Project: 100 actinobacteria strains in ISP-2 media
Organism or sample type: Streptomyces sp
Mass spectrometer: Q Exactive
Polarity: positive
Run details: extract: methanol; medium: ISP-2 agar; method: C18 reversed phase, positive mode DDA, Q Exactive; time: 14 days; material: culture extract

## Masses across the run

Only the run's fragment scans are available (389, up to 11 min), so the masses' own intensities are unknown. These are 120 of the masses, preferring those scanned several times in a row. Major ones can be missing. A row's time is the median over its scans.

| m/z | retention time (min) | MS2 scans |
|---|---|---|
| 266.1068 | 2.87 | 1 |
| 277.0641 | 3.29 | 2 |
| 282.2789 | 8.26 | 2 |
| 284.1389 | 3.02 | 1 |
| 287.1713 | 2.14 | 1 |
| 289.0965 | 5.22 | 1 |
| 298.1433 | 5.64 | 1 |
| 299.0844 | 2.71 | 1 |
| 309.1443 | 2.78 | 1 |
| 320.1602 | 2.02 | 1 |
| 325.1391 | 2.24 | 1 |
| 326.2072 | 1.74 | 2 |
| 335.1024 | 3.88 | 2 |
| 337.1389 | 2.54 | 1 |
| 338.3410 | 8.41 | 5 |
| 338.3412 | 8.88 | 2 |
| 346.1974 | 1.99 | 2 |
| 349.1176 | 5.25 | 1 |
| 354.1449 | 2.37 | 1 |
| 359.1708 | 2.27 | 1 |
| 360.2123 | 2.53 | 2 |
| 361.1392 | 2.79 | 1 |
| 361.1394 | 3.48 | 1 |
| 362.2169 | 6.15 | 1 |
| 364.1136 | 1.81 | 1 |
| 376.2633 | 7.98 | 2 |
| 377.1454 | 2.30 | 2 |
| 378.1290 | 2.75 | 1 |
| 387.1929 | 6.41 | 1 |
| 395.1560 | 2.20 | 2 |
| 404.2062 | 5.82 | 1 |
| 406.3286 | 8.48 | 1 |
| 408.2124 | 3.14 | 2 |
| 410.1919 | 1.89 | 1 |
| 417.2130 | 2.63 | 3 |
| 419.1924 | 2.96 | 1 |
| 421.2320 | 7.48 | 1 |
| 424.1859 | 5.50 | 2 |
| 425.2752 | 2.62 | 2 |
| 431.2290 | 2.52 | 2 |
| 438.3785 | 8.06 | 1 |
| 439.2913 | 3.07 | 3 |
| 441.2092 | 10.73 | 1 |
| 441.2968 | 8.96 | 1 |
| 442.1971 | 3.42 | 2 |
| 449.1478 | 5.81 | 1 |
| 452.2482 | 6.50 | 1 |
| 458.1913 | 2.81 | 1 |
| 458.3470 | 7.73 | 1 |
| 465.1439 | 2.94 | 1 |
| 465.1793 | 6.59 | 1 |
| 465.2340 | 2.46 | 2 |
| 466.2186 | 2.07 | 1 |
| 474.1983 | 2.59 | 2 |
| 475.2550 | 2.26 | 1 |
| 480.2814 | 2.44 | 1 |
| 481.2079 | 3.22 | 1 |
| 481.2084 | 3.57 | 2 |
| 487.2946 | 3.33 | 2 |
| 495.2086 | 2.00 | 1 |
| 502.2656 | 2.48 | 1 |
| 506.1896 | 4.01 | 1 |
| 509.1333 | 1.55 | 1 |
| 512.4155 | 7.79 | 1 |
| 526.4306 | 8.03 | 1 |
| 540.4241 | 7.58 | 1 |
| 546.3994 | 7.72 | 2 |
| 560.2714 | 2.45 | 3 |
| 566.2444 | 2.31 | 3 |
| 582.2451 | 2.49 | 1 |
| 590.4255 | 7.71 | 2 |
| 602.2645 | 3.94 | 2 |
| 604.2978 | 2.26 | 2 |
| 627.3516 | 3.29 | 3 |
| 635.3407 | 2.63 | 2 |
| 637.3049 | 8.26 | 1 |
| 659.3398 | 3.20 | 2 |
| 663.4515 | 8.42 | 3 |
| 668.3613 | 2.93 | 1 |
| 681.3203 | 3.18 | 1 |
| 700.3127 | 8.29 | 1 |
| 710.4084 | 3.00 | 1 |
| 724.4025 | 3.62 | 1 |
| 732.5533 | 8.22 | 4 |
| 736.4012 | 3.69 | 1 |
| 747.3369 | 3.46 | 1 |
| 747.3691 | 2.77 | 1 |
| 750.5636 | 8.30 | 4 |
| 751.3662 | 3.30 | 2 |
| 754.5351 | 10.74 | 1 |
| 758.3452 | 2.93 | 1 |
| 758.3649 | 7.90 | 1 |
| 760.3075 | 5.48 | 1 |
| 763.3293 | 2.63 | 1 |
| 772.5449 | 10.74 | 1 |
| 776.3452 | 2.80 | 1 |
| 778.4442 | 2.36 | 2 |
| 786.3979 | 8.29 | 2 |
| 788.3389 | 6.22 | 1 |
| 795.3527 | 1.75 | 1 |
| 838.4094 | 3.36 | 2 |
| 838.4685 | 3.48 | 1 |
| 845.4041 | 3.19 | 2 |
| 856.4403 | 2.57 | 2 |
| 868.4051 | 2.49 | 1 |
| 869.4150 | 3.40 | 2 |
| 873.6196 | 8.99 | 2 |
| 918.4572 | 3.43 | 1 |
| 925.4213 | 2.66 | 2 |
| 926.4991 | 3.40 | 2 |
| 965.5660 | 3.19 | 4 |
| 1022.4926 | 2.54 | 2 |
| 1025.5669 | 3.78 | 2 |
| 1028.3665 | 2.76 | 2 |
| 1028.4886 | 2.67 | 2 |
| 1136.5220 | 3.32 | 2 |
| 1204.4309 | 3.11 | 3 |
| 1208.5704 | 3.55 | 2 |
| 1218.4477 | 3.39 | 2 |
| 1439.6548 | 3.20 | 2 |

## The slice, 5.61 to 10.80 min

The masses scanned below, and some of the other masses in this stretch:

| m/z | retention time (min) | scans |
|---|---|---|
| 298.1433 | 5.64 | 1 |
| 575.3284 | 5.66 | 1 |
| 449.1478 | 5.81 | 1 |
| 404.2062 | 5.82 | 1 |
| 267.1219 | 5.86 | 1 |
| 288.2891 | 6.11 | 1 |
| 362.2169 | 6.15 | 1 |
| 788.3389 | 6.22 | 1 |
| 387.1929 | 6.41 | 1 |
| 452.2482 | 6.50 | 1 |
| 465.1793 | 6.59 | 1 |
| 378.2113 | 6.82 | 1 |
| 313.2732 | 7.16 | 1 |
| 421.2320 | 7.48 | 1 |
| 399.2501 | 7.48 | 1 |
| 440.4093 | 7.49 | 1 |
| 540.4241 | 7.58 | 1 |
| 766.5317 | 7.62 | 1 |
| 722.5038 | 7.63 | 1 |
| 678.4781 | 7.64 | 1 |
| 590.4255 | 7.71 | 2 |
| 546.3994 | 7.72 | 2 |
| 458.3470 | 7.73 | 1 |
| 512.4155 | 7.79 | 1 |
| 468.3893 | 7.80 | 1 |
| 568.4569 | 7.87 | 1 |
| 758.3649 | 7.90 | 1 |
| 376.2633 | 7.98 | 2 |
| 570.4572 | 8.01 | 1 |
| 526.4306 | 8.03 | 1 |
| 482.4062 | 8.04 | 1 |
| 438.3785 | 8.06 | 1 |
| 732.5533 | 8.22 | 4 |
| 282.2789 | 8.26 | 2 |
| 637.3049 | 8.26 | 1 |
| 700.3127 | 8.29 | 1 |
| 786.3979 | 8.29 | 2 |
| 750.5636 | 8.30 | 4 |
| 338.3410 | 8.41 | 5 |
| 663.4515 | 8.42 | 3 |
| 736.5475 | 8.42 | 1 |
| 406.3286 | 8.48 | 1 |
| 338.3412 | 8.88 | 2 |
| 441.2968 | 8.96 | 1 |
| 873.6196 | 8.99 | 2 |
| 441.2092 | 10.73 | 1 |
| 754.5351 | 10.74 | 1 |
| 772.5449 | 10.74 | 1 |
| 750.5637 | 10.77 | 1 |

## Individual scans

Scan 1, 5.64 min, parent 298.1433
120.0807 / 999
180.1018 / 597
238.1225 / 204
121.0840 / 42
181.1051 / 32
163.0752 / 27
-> C18H20NO3+; most likely C18H19NO3 as [M+H]+. No structure assigned.
Ranked candidates for C18H19NO3 [M+H]+:
  methyl 3-phenyl-2-[(2-phenylacetyl)amino]propanoate, COC(=O)C(Cc1ccccc1)NC(=O)Cc1ccccc1 (in silico) (20%)
  other (80%)
Assigned peaks:
  120.0807 C8H10N+
  180.1018 C10H14NO2+
  238.1225 C16H16NO+ (loss of C2H4O2)

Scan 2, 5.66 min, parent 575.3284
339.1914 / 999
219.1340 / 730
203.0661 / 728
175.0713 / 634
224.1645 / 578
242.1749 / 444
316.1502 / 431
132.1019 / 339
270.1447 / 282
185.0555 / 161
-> Best ion formula, uncertain: C26H47N4O10+.
Assigned peaks:
  132.1019 C6H14NO2+
  175.0713 C6H11N2O4+
  185.0555 C7H9N2O4+
  203.0661 C7H11N2O5+
  219.1340 C9H19N2O4+
  224.1645 C13H22NO2+
  242.1749 C13H24NO3+
  270.1447 C12H20N3O4+
  316.1502 C13H22N3O6+
  339.1914 C17H27N2O5+

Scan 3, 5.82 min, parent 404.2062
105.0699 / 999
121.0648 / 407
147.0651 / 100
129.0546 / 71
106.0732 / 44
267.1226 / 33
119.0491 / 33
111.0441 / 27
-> C22H30NO6+; most likely C22H26O6 as [M+NH4]+. No structure assigned.
Ranked candidates for C22H26O6 [M+NH4]+:
  Cc1ccc(C2OC3COC(c4ccc(C)cc4)OC3C(C(O)CO)O2)cc1 (47%)
  Cc1ccc(C2OCC(C(O)C(O)C3COC(c4ccc(C)cc4)O3)O2)cc1 (9%)
  Cc1ccccc1C1OC2COC(c3ccccc3C)OC2C(C(O)CO)O1 (4%)
  Cc1ccc(C2OCC(C3OC(c4ccc(C)cc4)OC3C(O)CO)O2)cc1 (3%)
  other (37%)
Assigned peaks:
  105.0699 C8H9+
  121.0648 C8H9O+
  129.0546 C6H9O3+
  147.0651 C6H11O4+

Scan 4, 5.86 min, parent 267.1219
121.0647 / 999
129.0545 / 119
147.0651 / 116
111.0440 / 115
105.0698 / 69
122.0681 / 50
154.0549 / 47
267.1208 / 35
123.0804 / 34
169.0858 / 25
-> Composition C14H19O5+; not identified further.
Assigned peaks:
  105.0698 C8H9+
  111.0440 C6H7O2+
  121.0647 C8H9O+
  129.0545 C6H9O3+
  147.0651 C6H11O4+
  267.1208 C14H19O5+ (precursor)

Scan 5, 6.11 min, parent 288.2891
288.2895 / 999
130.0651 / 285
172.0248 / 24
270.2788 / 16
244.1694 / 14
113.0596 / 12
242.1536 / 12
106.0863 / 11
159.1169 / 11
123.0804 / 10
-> Composition C17H38NO2+; not identified further.

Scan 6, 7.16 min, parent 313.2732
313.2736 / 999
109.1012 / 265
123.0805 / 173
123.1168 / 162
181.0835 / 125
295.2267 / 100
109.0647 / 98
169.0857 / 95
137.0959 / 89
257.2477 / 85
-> Composition C19H37O3+; not identified further.
Assigned peaks:
  109.0647 C7H9O+
  109.1012 C8H13+
  123.0805 C8H11O+
  123.1168 C9H15+
  137.0959 C9H13O+
  257.2477 C16H33O2+ (loss of C3H4O)
  313.2736 C19H37O3+ (precursor)

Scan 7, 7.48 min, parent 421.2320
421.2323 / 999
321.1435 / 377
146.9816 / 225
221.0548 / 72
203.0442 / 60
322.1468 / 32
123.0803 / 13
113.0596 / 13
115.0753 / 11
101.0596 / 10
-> C18H39NaO7P+; most likely C18H39O7P as [M+Na]+. No structure assigned. Class: Organic phosphoric acids and derivatives.
Ranked candidates for C18H39O7P [M+Na]+:
  Tri(butoxyethyl)phosphate, CCCCOCCOP(=O)(OCCOCCCC)OCCOCCCC (17%)
  other (83%)
Assigned peaks:
  146.9816 C2H5NaO4P+
  203.0442 C6H13NaO4P+
  221.0548 C6H15NaO5P+
  321.1435 C12H27NaO6P+
  421.2323 C18H39NaO7P+ (precursor)

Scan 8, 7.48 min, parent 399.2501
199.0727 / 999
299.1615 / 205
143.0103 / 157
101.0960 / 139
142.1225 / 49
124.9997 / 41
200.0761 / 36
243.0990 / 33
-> Appears at about the same time as scan 7, and together they fit one molecule, C18H39O7P, as [M+Na]+ there and [M+H]+ here. Neutral formula C18H39O7P ([M+H]+); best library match Tri(butoxyethyl)phosphate, SMILES CCCCOCCOP(=O)(OCCOCCCC)OCCOCCCC. Stereochemistry is not determined.
Assigned peaks:
  124.9997 C2H6O4P+
  143.0103 C2H8O5P+
  199.0727 C6H16O5P+
  243.0990 C8H20O6P+
  299.1615 C12H28O6P+ from *OP(=O)(OCCOCCCC)OCCOCCCC

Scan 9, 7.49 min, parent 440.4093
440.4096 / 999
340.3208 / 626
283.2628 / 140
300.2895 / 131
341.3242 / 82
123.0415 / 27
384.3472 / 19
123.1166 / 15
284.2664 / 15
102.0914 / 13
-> C27H54NO3+; most likely C27H53NO3 as [M+H]+. No structure assigned. Class: Fatty Acyls.
Ranked candidates for C27H53NO3 [M+H]+:
  CCCCCCCCCCCCCCCC(=O)OCCN1C(C)(C)CC(O)CC1(C)C (in silico) (21%)
  other (79%)
Assigned peaks:
  283.2628 C18H35O2+
  300.2895 C18H38NO2+
  340.3208 C21H42NO2+
  440.4096 C27H54NO3+ (precursor)

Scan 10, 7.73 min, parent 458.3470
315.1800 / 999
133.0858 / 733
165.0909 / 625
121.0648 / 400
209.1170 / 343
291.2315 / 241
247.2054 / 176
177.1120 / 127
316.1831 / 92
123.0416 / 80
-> C25H48NO6+; most likely C25H44O6 as [M+NH4]+. No structure assigned.
Ranked candidates for C25H44O6 [M+NH4]+:
  CCCCCCC(C)(C)c1ccc(OCCOCCOCCOCCOCCO)cc1 (43%)
  CCCCCCCCCc1ccc(OCCOCCOCCOCCOCCO)cc1 (11%)
  CCCCCC(C)(CC)c1ccc(OCCOCCOCCOCCOCCO)cc1 (4%)
  CCC(C)CCC(CC)c1ccc(OCCOCCOCCOCCOCCO)cc1 (4%)
  other (38%)
Assigned peaks:
  121.0648 C8H9O+
  165.0909 C10H13O2+
  209.1170 C12H17O3+
  247.2054 C17H27O+
  315.1800 C16H27O6+

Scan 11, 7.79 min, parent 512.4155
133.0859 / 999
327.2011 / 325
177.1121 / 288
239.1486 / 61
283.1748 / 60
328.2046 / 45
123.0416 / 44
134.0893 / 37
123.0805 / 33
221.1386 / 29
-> C26H58NO8+; most likely C26H54O8 as [M+NH4]+. No structure assigned.
Ranked candidates for C26H54O8 [M+NH4]+:
  Dodecylheptaglycol, CCCCCCCCCCCCOCCOCCOCCOCCOCCOCCOCCO (38%)
  CCCCCCCCCCC(C)OCCOCCOCCOCCOCCOCCOCCO (in silico) (4%)
  CCCCCCCC(CCCC)OCCOCCOCCOCCOCCOCCOCCO (4%)
  other (54%)
Assigned peaks:
  133.0859 C6H13O3+
  177.1121 C8H17O4+
  239.1486 C10H23O6+
  283.1748 C12H27O7+
  327.2011 C14H31O8+

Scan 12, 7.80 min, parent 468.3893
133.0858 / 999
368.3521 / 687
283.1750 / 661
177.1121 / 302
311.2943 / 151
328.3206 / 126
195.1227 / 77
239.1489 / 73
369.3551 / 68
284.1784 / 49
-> Composition C24H54NO7+; not identified further. Class: Organooxygen compounds.
Assigned peaks:
  195.1227 C8H19O5+
  239.1489 C10H23O6+
  283.1750 C12H27O7+
  368.3521 C23H46NO2+

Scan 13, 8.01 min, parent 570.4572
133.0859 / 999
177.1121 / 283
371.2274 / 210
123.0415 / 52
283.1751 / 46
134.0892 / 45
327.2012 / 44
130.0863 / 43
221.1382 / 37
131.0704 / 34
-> C29H64NO9+; most likely C29H60O9 as [M+NH4]+. No structure assigned.
Ranked candidates for C29H60O9 [M+NH4]+:
  CCCCCCCCCCCC(C)OCCOCCOCCOCCOCCOCCOCCOCCO (27%)
  CCCCCCCCCCCCCOCCOCCOCCOCCOCCOCCOCCOCCO (18%)
  other (55%)
Assigned peaks:
  133.0859 C6H13O3+
  177.1121 C8H17O4+
  283.1751 C12H27O7+
  327.2012 C14H31O8+
  371.2274 C16H35O9+

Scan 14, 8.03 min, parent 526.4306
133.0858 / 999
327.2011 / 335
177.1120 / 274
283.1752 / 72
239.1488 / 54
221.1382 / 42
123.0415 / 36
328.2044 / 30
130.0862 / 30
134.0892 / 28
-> C27H60NO8+; most likely C27H56O8 as [M+NH4]+. No structure assigned.
Ranked candidates for C27H56O8 [M+NH4]+:
  CCCCCCCCCCCCCOCCOCCOCCOCCOCCOCCOCCO (17%)
  CCCCCCCCCCCC(C)OCCOCCOCCOCCOCCOCCOCCO (in silico) (9%)
  other (74%)
Assigned peaks:
  239.1488 C10H23O6+
  283.1752 C12H27O7+
  327.2011 C14H31O8+

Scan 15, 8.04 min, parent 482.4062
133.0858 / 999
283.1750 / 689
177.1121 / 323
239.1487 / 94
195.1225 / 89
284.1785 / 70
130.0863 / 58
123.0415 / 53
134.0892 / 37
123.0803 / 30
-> C25H56NO7+; most likely C25H52O7 as [M+NH4]+. No structure assigned. Class: Organooxygen compounds.
Ranked candidates for C25H52O7 [M+NH4]+:
  CCCCCCCCCCCCCOCCOCCOCCOCCOCCOCCO (24%)
  CCCCCCCCCCCC(C)OCCOCCOCCOCCOCCOCCO (in silico) (8%)
  other (68%)
Assigned peaks:
  195.1225 C8H19O5+
  239.1487 C10H23O6+
  283.1750 C12H27O7+

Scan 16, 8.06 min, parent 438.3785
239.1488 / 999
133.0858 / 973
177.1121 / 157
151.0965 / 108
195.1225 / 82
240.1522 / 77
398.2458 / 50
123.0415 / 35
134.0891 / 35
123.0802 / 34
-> C23H52NO6+; most likely C23H48O6 as [M+NH4]+. No structure assigned. Class: Organooxygen compounds.
Ranked candidates for C23H48O6 [M+NH4]+:
  2-[2-[2-[2-(2-tridecoxyethoxy)ethoxy]ethoxy]ethoxy]ethanol, CCCCCCCCCCCCCOCCOCCOCCOCCOCCO (13%)
  CCCCCCCCCCCC(C)OCCOCCOCCOCCOCCO (in silico) (12%)
  other (75%)
Assigned peaks:
  151.0965 C6H15O4+
  195.1225 C8H19O5+
  239.1488 C10H23O6+

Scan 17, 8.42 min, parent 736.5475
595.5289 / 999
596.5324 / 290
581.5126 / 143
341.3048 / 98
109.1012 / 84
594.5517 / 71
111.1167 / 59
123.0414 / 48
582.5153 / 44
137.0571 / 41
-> Composition C39H79NO9P+; not identified further. Class: Glycerophospholipids.
Assigned peaks:
  109.1012 C8H13+
  111.1167 C8H15+
  341.3048 C21H41O3+
  581.5126 C36H69O5+
  595.5289 C37H71O5+

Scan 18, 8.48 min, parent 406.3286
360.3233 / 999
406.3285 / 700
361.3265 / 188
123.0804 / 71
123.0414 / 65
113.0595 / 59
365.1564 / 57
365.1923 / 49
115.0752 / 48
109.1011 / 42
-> C23H45NNaO3+; most likely C23H45NO3 as [M+Na]+. No structure assigned. This ion alone may not settle the call.
Assigned peaks:
  109.1011 C8H13+
  113.0595 C6H9O2+
  115.0752 C6H11O2+
  123.0414 C5H8NaO2+
  123.0804 C8H11O+
  360.3233 C22H43NNaO+ (loss of CH2O2)
  406.3285 C23H45NNaO3+ (precursor)

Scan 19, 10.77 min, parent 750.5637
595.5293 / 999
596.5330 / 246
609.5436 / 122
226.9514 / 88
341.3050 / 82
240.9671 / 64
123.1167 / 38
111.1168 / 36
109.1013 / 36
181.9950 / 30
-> Best ion formula, uncertain: C40H81NO9P+.
Assigned peaks:
  341.3050 C21H41O3+
  595.5293 C37H71O5+
  609.5436 C38H73O5+

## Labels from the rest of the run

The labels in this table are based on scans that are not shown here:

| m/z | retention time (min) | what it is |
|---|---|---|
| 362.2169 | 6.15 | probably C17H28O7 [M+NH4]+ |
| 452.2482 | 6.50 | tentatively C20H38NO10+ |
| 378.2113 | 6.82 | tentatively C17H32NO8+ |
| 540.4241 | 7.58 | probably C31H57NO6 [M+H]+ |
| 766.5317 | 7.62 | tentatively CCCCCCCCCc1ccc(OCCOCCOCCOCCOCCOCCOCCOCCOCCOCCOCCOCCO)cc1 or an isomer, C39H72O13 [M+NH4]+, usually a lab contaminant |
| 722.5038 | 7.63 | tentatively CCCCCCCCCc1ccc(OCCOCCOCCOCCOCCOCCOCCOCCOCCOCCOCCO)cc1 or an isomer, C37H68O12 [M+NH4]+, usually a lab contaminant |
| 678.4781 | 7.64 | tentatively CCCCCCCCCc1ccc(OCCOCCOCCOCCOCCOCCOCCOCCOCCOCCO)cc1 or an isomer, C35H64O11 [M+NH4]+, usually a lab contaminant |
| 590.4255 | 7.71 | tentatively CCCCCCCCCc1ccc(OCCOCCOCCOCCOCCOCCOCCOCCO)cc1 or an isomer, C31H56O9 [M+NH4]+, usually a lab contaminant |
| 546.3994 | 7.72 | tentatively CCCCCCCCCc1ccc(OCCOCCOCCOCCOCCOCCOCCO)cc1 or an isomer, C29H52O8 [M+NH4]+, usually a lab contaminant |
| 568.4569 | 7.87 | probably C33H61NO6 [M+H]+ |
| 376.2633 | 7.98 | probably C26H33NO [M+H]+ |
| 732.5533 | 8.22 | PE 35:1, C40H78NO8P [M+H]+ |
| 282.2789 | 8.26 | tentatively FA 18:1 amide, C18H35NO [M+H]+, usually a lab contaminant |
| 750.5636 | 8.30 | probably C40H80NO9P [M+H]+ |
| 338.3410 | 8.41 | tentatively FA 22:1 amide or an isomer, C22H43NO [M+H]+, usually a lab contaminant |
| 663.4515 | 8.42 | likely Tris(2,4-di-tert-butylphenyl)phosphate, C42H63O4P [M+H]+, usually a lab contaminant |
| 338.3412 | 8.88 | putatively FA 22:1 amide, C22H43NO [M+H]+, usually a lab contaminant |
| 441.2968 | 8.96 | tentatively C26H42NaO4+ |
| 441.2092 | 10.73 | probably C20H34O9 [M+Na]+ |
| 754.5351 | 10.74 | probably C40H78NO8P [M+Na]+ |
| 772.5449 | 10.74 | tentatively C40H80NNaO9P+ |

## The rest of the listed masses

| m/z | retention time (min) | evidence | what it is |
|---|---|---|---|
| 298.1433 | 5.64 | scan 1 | probably C18H19NO3 [M+H]+ |
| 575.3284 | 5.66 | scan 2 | tentatively C26H47N4O10+ |
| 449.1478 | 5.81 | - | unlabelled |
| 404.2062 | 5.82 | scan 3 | probably C22H26O6 [M+NH4]+ |
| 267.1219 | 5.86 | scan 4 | C14H19O5+ |
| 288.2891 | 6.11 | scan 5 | probably C17H38NO2+ |
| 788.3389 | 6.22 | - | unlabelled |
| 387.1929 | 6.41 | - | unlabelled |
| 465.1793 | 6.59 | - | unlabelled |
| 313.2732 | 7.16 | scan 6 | C19H37O3+ |
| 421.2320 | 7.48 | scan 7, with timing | probably [M+Na]+ of the molecule that gives 399.2501 (putatively Tri(butoxyethyl)phosphate), usually a lab contaminant |
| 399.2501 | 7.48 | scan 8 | putatively Tri(butoxyethyl)phosphate, C18H39O7P [M+H]+, usually a lab contaminant |
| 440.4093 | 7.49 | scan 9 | probably C27H53NO3 [M+H]+ |
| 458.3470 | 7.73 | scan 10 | probably C25H44O6 [M+NH4]+, in a PEG-type series, so probably a contaminant |
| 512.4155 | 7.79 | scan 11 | probably C26H54O8 [M+NH4]+ |
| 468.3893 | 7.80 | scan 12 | C24H54NO7+ |
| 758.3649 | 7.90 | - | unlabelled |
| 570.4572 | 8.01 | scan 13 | probably C29H60O9 [M+NH4]+ |
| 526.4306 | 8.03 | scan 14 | probably C27H56O8 [M+NH4]+ |
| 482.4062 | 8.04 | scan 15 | probably C25H52O7 [M+NH4]+ |
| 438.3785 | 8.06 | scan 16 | probably C23H48O6 [M+NH4]+ |
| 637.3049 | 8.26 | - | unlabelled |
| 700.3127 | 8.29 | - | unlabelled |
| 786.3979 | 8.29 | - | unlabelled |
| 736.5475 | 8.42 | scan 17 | C39H79NO9P+ |
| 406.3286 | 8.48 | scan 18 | probably C23H45NO3 [M+Na]+ |
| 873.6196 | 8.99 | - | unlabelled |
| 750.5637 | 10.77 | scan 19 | tentatively C40H81NO9P+ |

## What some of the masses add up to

- At 7.48 min, 2 masses probably come from one molecule, putatively Tri(butoxyethyl)phosphate (C18H39O7P), usually a lab contaminant: 399.2501 [M+H]+ and 421.2320 [M+Na]+.